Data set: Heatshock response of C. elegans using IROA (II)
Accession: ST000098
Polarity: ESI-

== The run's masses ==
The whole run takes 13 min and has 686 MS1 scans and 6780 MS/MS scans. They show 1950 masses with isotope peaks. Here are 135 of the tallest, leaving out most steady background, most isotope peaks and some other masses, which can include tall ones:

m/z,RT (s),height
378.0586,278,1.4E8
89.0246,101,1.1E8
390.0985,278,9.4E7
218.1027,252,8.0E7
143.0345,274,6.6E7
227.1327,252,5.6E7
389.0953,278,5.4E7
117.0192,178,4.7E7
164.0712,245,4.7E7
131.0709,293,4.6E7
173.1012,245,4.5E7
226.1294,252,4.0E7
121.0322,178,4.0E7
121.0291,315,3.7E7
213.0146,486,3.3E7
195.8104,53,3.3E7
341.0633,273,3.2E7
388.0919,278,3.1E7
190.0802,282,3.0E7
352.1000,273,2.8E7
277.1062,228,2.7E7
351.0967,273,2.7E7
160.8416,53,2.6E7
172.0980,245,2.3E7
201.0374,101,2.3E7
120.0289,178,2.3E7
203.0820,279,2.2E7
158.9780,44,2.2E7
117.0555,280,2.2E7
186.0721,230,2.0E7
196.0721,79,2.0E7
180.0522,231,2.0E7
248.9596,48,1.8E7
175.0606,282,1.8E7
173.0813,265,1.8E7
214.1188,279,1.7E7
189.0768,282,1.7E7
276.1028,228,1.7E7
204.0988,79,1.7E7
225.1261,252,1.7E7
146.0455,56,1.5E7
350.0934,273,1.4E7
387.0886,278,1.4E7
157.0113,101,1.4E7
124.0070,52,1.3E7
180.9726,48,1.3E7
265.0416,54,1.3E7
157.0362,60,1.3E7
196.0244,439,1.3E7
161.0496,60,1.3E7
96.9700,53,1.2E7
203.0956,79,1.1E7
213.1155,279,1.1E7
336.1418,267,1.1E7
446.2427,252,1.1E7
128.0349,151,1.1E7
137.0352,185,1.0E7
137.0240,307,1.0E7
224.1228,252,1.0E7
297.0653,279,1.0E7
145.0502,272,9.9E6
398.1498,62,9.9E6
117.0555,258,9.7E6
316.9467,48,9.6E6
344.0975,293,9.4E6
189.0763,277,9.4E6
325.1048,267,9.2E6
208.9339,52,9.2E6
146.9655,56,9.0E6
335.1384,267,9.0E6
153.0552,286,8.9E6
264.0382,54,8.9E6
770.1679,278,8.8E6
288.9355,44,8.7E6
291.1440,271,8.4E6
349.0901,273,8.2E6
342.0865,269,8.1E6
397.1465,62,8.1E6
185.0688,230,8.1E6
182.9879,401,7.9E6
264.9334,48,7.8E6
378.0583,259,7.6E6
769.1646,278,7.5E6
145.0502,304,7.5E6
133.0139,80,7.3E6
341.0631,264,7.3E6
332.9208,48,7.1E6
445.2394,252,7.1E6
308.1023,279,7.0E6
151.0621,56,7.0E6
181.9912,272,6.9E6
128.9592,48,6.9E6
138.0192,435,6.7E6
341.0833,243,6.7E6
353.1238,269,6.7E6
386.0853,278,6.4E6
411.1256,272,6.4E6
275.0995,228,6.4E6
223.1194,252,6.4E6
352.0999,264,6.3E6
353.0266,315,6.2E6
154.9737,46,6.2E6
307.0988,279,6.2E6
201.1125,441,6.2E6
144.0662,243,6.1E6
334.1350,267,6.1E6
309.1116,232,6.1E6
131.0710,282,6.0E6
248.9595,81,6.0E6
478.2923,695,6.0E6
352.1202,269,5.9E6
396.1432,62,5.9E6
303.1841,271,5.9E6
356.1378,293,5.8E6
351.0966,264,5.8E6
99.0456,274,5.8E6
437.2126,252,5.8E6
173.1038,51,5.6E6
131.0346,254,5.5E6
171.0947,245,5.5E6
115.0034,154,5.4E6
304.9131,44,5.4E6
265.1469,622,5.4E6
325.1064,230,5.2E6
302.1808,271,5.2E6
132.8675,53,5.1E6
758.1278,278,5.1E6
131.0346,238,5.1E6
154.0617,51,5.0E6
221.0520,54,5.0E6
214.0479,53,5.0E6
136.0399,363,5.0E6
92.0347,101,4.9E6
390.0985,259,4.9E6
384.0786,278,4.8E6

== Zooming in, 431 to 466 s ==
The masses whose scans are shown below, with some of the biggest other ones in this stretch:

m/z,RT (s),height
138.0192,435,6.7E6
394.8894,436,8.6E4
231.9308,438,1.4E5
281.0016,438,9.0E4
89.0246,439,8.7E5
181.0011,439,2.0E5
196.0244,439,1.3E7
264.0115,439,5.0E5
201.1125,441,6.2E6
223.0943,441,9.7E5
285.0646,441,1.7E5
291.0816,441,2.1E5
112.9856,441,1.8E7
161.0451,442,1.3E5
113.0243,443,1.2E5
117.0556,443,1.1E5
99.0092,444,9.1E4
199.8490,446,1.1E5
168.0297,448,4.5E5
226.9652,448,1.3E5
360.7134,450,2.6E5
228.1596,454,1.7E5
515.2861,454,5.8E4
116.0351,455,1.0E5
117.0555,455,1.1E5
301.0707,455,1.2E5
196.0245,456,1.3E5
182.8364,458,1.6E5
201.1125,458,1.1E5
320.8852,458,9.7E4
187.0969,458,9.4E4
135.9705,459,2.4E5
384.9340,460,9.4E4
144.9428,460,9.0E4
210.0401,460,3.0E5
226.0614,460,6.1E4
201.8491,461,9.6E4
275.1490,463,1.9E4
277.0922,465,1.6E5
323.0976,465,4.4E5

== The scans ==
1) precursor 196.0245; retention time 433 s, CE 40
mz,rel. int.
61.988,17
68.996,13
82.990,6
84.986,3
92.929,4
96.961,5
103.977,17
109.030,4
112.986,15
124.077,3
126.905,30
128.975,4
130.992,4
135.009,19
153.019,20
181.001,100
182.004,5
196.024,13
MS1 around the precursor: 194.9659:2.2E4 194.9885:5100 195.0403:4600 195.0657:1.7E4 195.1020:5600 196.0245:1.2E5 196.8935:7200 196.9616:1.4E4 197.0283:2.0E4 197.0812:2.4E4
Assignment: Ion formula C8H6NO5-; adduct and structure open.
Fragment ions: m/z 196.024 C8H6NO5- (precursor); m/z 153.019 C7H5O4-

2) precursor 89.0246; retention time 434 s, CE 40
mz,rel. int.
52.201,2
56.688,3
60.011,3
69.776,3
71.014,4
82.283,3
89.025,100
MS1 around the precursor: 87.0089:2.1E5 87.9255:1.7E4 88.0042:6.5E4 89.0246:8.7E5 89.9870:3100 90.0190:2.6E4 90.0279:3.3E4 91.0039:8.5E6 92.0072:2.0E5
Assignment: C3H5O3-; most likely C3H6O3 as [M-H]-. No structure assigned.

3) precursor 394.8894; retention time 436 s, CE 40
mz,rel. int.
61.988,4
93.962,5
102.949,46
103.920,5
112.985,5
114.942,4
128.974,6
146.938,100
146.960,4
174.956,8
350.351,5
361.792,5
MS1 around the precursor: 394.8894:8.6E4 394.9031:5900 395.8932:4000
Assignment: Likely inorganic or metal-containing ion.

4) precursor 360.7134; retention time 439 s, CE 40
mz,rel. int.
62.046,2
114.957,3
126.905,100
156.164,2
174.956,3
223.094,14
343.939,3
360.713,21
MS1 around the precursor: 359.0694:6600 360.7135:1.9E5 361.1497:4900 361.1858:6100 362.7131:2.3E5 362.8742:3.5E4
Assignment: Likely inorganic or metal-containing ion.

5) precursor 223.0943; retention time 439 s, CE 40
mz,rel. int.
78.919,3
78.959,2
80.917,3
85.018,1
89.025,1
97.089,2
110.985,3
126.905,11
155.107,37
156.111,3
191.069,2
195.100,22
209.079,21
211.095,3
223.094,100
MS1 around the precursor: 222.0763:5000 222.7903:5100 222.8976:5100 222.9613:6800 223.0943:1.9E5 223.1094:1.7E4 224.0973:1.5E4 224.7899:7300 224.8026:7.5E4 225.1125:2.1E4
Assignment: Ion formula C10H16NaO4-; adduct and structure open. Another ion of the same compound would help confirm this.
Fragment ions: m/z 223.094 C10H16NaO4- (precursor); m/z 209.079 C9H14NaO4-; m/z 195.100 C9H16NaO3-; m/z 191.069 C9H12NaO3-; m/z 155.107 C9H15O2-

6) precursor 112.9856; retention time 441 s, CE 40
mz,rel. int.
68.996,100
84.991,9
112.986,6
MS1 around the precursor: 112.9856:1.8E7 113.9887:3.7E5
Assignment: Ion formula C2F3O2-; adduct and structure open. May be an in-source fragment.
Fragment ions: m/z 112.986 C2F3O2- (precursor); m/z 84.991 CF3O-; m/z 68.996 CF3-

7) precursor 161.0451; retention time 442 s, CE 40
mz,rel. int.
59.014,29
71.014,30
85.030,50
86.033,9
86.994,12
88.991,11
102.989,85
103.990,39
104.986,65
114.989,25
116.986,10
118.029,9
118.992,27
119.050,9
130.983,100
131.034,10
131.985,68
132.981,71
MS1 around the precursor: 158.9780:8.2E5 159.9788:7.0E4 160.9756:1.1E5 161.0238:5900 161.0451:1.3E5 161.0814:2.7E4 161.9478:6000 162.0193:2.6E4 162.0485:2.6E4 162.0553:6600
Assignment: No confident match or formula. The spectrum may be mixed.

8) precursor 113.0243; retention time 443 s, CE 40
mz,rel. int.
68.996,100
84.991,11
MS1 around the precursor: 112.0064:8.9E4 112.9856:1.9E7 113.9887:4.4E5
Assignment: Tentative composition C5H5O3-. Some main peaks are unassigned, so the spectrum may be mixed. The spectrum may be mixed.

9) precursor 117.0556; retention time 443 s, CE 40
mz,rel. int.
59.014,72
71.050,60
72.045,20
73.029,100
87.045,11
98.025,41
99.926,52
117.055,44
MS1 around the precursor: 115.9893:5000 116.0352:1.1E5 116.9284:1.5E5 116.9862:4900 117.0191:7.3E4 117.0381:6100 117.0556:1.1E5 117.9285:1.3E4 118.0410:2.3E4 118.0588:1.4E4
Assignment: Ion formula C5H9O3-; adduct and structure open. Likely class: Fatty Acyls.
Fragment ions: m/z 117.055 C5H9O3- (precursor); m/z 87.045 C4H7O2-; m/z 73.029 C3H5O2-; m/z 71.050 C4H7O-; m/z 59.014 C2H3O2-

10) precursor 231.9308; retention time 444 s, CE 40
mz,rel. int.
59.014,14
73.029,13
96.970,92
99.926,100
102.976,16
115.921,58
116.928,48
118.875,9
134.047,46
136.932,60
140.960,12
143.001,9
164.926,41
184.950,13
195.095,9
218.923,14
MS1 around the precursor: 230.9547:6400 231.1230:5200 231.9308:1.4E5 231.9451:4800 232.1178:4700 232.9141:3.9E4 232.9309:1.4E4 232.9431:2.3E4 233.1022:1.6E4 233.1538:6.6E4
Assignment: Likely inorganic or metal-containing ion.

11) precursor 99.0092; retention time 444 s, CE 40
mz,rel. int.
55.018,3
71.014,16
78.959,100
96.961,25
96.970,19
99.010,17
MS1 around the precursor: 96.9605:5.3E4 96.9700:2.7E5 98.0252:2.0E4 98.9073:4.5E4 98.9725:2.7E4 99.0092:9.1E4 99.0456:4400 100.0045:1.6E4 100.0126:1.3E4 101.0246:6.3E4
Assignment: Likely inorganic or metal-containing ion.

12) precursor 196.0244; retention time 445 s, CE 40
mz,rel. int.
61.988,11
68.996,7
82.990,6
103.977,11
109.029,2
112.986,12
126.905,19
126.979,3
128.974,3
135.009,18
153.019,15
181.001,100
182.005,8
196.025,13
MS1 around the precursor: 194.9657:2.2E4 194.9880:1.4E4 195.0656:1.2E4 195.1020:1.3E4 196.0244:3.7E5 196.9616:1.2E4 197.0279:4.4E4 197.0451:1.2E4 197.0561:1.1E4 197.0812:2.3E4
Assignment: Ion formula C8H6NO5-; adduct and structure open.
Fragment ions: m/z 196.025 C8H6NO5- (precursor); m/z 153.019 C7H5O4-

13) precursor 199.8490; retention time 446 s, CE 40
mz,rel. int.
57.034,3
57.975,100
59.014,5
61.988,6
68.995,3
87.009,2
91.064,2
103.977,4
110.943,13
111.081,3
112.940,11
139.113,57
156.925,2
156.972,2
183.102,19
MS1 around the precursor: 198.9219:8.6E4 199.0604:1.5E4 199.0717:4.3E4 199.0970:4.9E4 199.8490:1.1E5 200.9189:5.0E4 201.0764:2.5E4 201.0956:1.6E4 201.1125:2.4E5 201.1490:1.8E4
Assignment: No confident match or formula. The spectrum may be mixed.

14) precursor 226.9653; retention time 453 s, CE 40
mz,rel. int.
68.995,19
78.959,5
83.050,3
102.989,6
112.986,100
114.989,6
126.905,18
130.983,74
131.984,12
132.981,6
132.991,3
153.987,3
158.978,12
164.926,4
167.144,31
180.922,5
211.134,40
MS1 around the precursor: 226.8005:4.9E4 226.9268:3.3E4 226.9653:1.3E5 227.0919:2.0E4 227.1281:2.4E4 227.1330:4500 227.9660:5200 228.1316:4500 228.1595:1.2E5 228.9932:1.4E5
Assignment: Likely inorganic or metal-containing ion. The spectrum may be mixed.

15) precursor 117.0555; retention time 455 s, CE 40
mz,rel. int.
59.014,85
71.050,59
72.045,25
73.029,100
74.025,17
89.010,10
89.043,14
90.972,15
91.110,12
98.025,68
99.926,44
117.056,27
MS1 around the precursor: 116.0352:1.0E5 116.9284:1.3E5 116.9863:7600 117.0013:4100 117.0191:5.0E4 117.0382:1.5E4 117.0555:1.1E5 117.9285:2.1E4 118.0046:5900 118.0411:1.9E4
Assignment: Ion formula C5H9O3-; adduct and structure open. This scan alone may not settle the call. The spectrum may be mixed.
Fragment ions: m/z 117.056 C5H9O3- (precursor); m/z 73.029 C3H5O2-; m/z 71.050 C4H7O-; m/z 59.014 C2H3O2-

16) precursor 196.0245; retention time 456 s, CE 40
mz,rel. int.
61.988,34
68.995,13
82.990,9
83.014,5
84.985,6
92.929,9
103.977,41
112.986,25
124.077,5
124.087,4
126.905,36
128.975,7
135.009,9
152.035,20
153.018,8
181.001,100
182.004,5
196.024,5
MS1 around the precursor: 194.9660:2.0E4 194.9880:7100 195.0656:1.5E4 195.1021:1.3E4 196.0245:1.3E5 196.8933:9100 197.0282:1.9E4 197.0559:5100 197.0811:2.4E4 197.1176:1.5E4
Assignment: Ion formula C8H6NO5-; adduct and structure open.
Fragment ions: m/z 196.024 C8H6NO5- (precursor); m/z 153.018 C7H5O4-; m/z 152.035 C7H6NO3-; m/z 83.014 C4H3O2-

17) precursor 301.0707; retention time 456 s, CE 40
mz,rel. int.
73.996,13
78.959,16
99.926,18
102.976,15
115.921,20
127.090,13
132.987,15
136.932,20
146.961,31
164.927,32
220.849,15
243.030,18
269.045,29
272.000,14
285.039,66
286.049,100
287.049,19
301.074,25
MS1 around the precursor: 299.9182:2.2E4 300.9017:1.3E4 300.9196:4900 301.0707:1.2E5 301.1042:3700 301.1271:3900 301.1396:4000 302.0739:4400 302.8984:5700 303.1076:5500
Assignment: Tentative composition C16H13O6-. Some main peaks are unassigned, so the spectrum may be mixed.

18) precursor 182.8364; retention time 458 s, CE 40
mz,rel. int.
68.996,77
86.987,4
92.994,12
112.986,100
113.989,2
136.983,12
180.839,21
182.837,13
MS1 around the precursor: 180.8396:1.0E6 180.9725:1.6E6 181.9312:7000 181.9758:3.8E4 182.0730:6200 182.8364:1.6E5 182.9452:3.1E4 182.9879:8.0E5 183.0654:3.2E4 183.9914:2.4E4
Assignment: Likely inorganic or metal-containing ion. The spectrum may be mixed.

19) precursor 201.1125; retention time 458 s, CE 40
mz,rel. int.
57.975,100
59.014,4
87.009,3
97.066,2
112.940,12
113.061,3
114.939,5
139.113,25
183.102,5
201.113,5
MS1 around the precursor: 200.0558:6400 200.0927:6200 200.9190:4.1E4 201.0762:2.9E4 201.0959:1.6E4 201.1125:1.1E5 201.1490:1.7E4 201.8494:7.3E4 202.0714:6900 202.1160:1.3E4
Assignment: Ion formula C10H17O4-; adduct and structure open. Some main peaks are unassigned, so the spectrum may be mixed. The spectrum may be mixed.

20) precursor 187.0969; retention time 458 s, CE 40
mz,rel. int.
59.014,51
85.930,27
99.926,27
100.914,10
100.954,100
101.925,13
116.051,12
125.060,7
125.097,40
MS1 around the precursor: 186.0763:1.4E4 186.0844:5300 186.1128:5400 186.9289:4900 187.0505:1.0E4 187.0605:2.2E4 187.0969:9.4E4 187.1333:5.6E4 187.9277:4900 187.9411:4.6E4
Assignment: Ion formula C9H15O4-; adduct and structure open. Some main peaks are unassigned, so the spectrum may be mixed. The spectrum may be mixed.

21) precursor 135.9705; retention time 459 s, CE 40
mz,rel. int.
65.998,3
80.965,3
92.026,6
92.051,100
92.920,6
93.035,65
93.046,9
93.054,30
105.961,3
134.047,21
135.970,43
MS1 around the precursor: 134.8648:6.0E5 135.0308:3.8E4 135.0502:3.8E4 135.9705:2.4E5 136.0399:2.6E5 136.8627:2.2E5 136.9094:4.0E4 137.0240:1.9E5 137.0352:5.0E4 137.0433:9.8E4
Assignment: Tentative composition C2H2NO4S-. The spectrum may be mixed.

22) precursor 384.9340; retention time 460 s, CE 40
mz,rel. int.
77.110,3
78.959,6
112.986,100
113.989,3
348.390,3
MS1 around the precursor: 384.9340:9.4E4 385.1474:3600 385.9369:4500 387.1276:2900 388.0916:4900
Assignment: Likely inorganic or metal-containing ion.

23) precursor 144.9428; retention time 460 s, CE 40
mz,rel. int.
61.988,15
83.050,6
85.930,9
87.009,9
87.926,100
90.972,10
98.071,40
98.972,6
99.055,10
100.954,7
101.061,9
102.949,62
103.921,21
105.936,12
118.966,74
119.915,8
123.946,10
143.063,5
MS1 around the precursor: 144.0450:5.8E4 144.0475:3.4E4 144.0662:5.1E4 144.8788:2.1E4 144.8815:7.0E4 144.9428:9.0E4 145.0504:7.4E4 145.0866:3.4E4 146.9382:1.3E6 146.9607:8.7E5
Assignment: Likely inorganic or metal-containing ion. The spectrum may be mixed.

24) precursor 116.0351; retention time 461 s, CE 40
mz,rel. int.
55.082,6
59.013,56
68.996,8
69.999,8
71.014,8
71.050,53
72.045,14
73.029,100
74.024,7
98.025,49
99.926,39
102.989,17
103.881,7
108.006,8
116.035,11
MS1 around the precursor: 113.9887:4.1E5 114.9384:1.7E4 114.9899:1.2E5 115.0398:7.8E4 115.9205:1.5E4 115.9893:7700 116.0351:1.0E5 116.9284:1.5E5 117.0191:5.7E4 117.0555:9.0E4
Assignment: Ion formula C4H6NO3-; adduct and structure open.
Fragment ions: m/z 116.035 C4H6NO3- (precursor); m/z 98.025 C4H4NO2-; m/z 74.024 C2H4NO2-; m/z 73.029 C3H5O2-; m/z 72.045 C3H6NO-; m/z 71.014 C3H3O2-; m/z 59.013 C2H3O2-

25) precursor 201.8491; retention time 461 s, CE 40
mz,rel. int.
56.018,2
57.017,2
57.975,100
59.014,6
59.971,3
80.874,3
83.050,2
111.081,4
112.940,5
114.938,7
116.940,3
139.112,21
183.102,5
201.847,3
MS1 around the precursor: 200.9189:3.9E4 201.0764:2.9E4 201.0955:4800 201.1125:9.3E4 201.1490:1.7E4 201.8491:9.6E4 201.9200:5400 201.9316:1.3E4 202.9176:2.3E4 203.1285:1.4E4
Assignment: Likely inorganic or metal-containing ion. The spectrum may be mixed.

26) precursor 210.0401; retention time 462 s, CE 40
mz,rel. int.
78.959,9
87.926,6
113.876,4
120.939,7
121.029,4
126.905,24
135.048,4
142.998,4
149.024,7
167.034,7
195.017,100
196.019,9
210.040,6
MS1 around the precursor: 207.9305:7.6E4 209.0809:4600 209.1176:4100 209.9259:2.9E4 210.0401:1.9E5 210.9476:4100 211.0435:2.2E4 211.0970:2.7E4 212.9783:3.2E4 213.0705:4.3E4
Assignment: Ion formula C9H8NO5-; adduct and structure open.
Fragment ions: m/z 210.040 C9H8NO5- (precursor); m/z 195.017 C8H5NO5-•; m/z 149.024 C8H5O3-; m/z 121.029 C7H5O2-

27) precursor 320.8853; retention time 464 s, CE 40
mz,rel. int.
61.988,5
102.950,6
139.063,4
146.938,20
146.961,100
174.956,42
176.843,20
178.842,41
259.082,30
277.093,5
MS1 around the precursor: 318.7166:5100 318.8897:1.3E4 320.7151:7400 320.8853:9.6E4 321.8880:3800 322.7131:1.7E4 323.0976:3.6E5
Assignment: Likely inorganic or metal-containing ion.

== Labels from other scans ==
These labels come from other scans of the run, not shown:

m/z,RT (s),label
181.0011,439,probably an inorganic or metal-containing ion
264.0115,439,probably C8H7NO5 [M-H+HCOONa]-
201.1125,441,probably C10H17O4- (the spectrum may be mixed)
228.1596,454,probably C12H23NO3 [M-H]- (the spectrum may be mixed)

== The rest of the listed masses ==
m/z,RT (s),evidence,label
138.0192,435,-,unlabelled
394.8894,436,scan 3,probably an inorganic or metal-containing ion
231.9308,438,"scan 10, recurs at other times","probably an inorganic or metal-containing ion (perhaps background, or a peak's tail)"
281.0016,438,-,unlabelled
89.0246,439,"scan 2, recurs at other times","probably C3H6O3 [M-H]- (perhaps background, or a peak's tail)"
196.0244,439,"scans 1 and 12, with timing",probably [M-H]- of the molecule that gives 264.0115 (C8H7NO5)
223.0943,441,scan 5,probably C10H16NaO4-
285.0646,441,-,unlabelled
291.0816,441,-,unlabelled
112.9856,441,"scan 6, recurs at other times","C2F3O2- (perhaps background, or a peak's tail)"
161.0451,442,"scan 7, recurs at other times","unlabelled (perhaps background, or a peak's tail)"
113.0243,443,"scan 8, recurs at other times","tentatively C5H5O3- (the spectrum may be mixed) (perhaps background, or a peak's tail)"
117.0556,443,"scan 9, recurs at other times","C5H9O3- (perhaps background, or a peak's tail)"
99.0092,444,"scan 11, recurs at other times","probably an inorganic or metal-containing ion (perhaps background, or a peak's tail)"
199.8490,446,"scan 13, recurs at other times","unlabelled (perhaps background, or a peak's tail)"
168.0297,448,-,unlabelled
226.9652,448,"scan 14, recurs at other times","probably an inorganic or metal-containing ion (perhaps background, or a peak's tail)"
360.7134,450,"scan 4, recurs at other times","probably an inorganic or metal-containing ion (perhaps background, or a peak's tail)"
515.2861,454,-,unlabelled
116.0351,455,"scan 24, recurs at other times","C4H6NO3- (perhaps background, or a peak's tail)"
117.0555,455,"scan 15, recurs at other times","probably C5H9O3- (the spectrum may be mixed) (perhaps background, or a peak's tail)"
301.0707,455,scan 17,tentatively C16H13O6- (the spectrum may be mixed)
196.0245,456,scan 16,C8H6NO5-
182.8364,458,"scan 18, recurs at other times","probably an inorganic or metal-containing ion (perhaps background, or a peak's tail)"
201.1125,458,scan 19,probably C10H17O4- (the spectrum may be mixed)
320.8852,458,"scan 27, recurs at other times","probably an inorganic or metal-containing ion (perhaps background, or a peak's tail)"
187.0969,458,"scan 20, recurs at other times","probably C9H15O4- (the spectrum may be mixed) (perhaps background, or a peak's tail)"
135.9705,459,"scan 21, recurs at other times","tentatively C2H2NO4S- (the spectrum may be mixed) (perhaps background, or a peak's tail)"
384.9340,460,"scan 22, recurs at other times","probably an inorganic or metal-containing ion (perhaps background, or a peak's tail)"
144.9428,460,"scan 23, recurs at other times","probably an inorganic or metal-containing ion (perhaps background, or a peak's tail)"
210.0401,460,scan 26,C9H8NO5-
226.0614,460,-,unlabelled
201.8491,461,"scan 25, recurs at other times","probably an inorganic or metal-containing ion (perhaps background, or a peak's tail)"
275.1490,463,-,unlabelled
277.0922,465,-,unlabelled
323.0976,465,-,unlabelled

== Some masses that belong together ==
- At 439 s, 2 masses probably come from one molecule, C8H7NO5: 264.0115 [M-H+HCOONa]- and 196.0244 [M-H]-.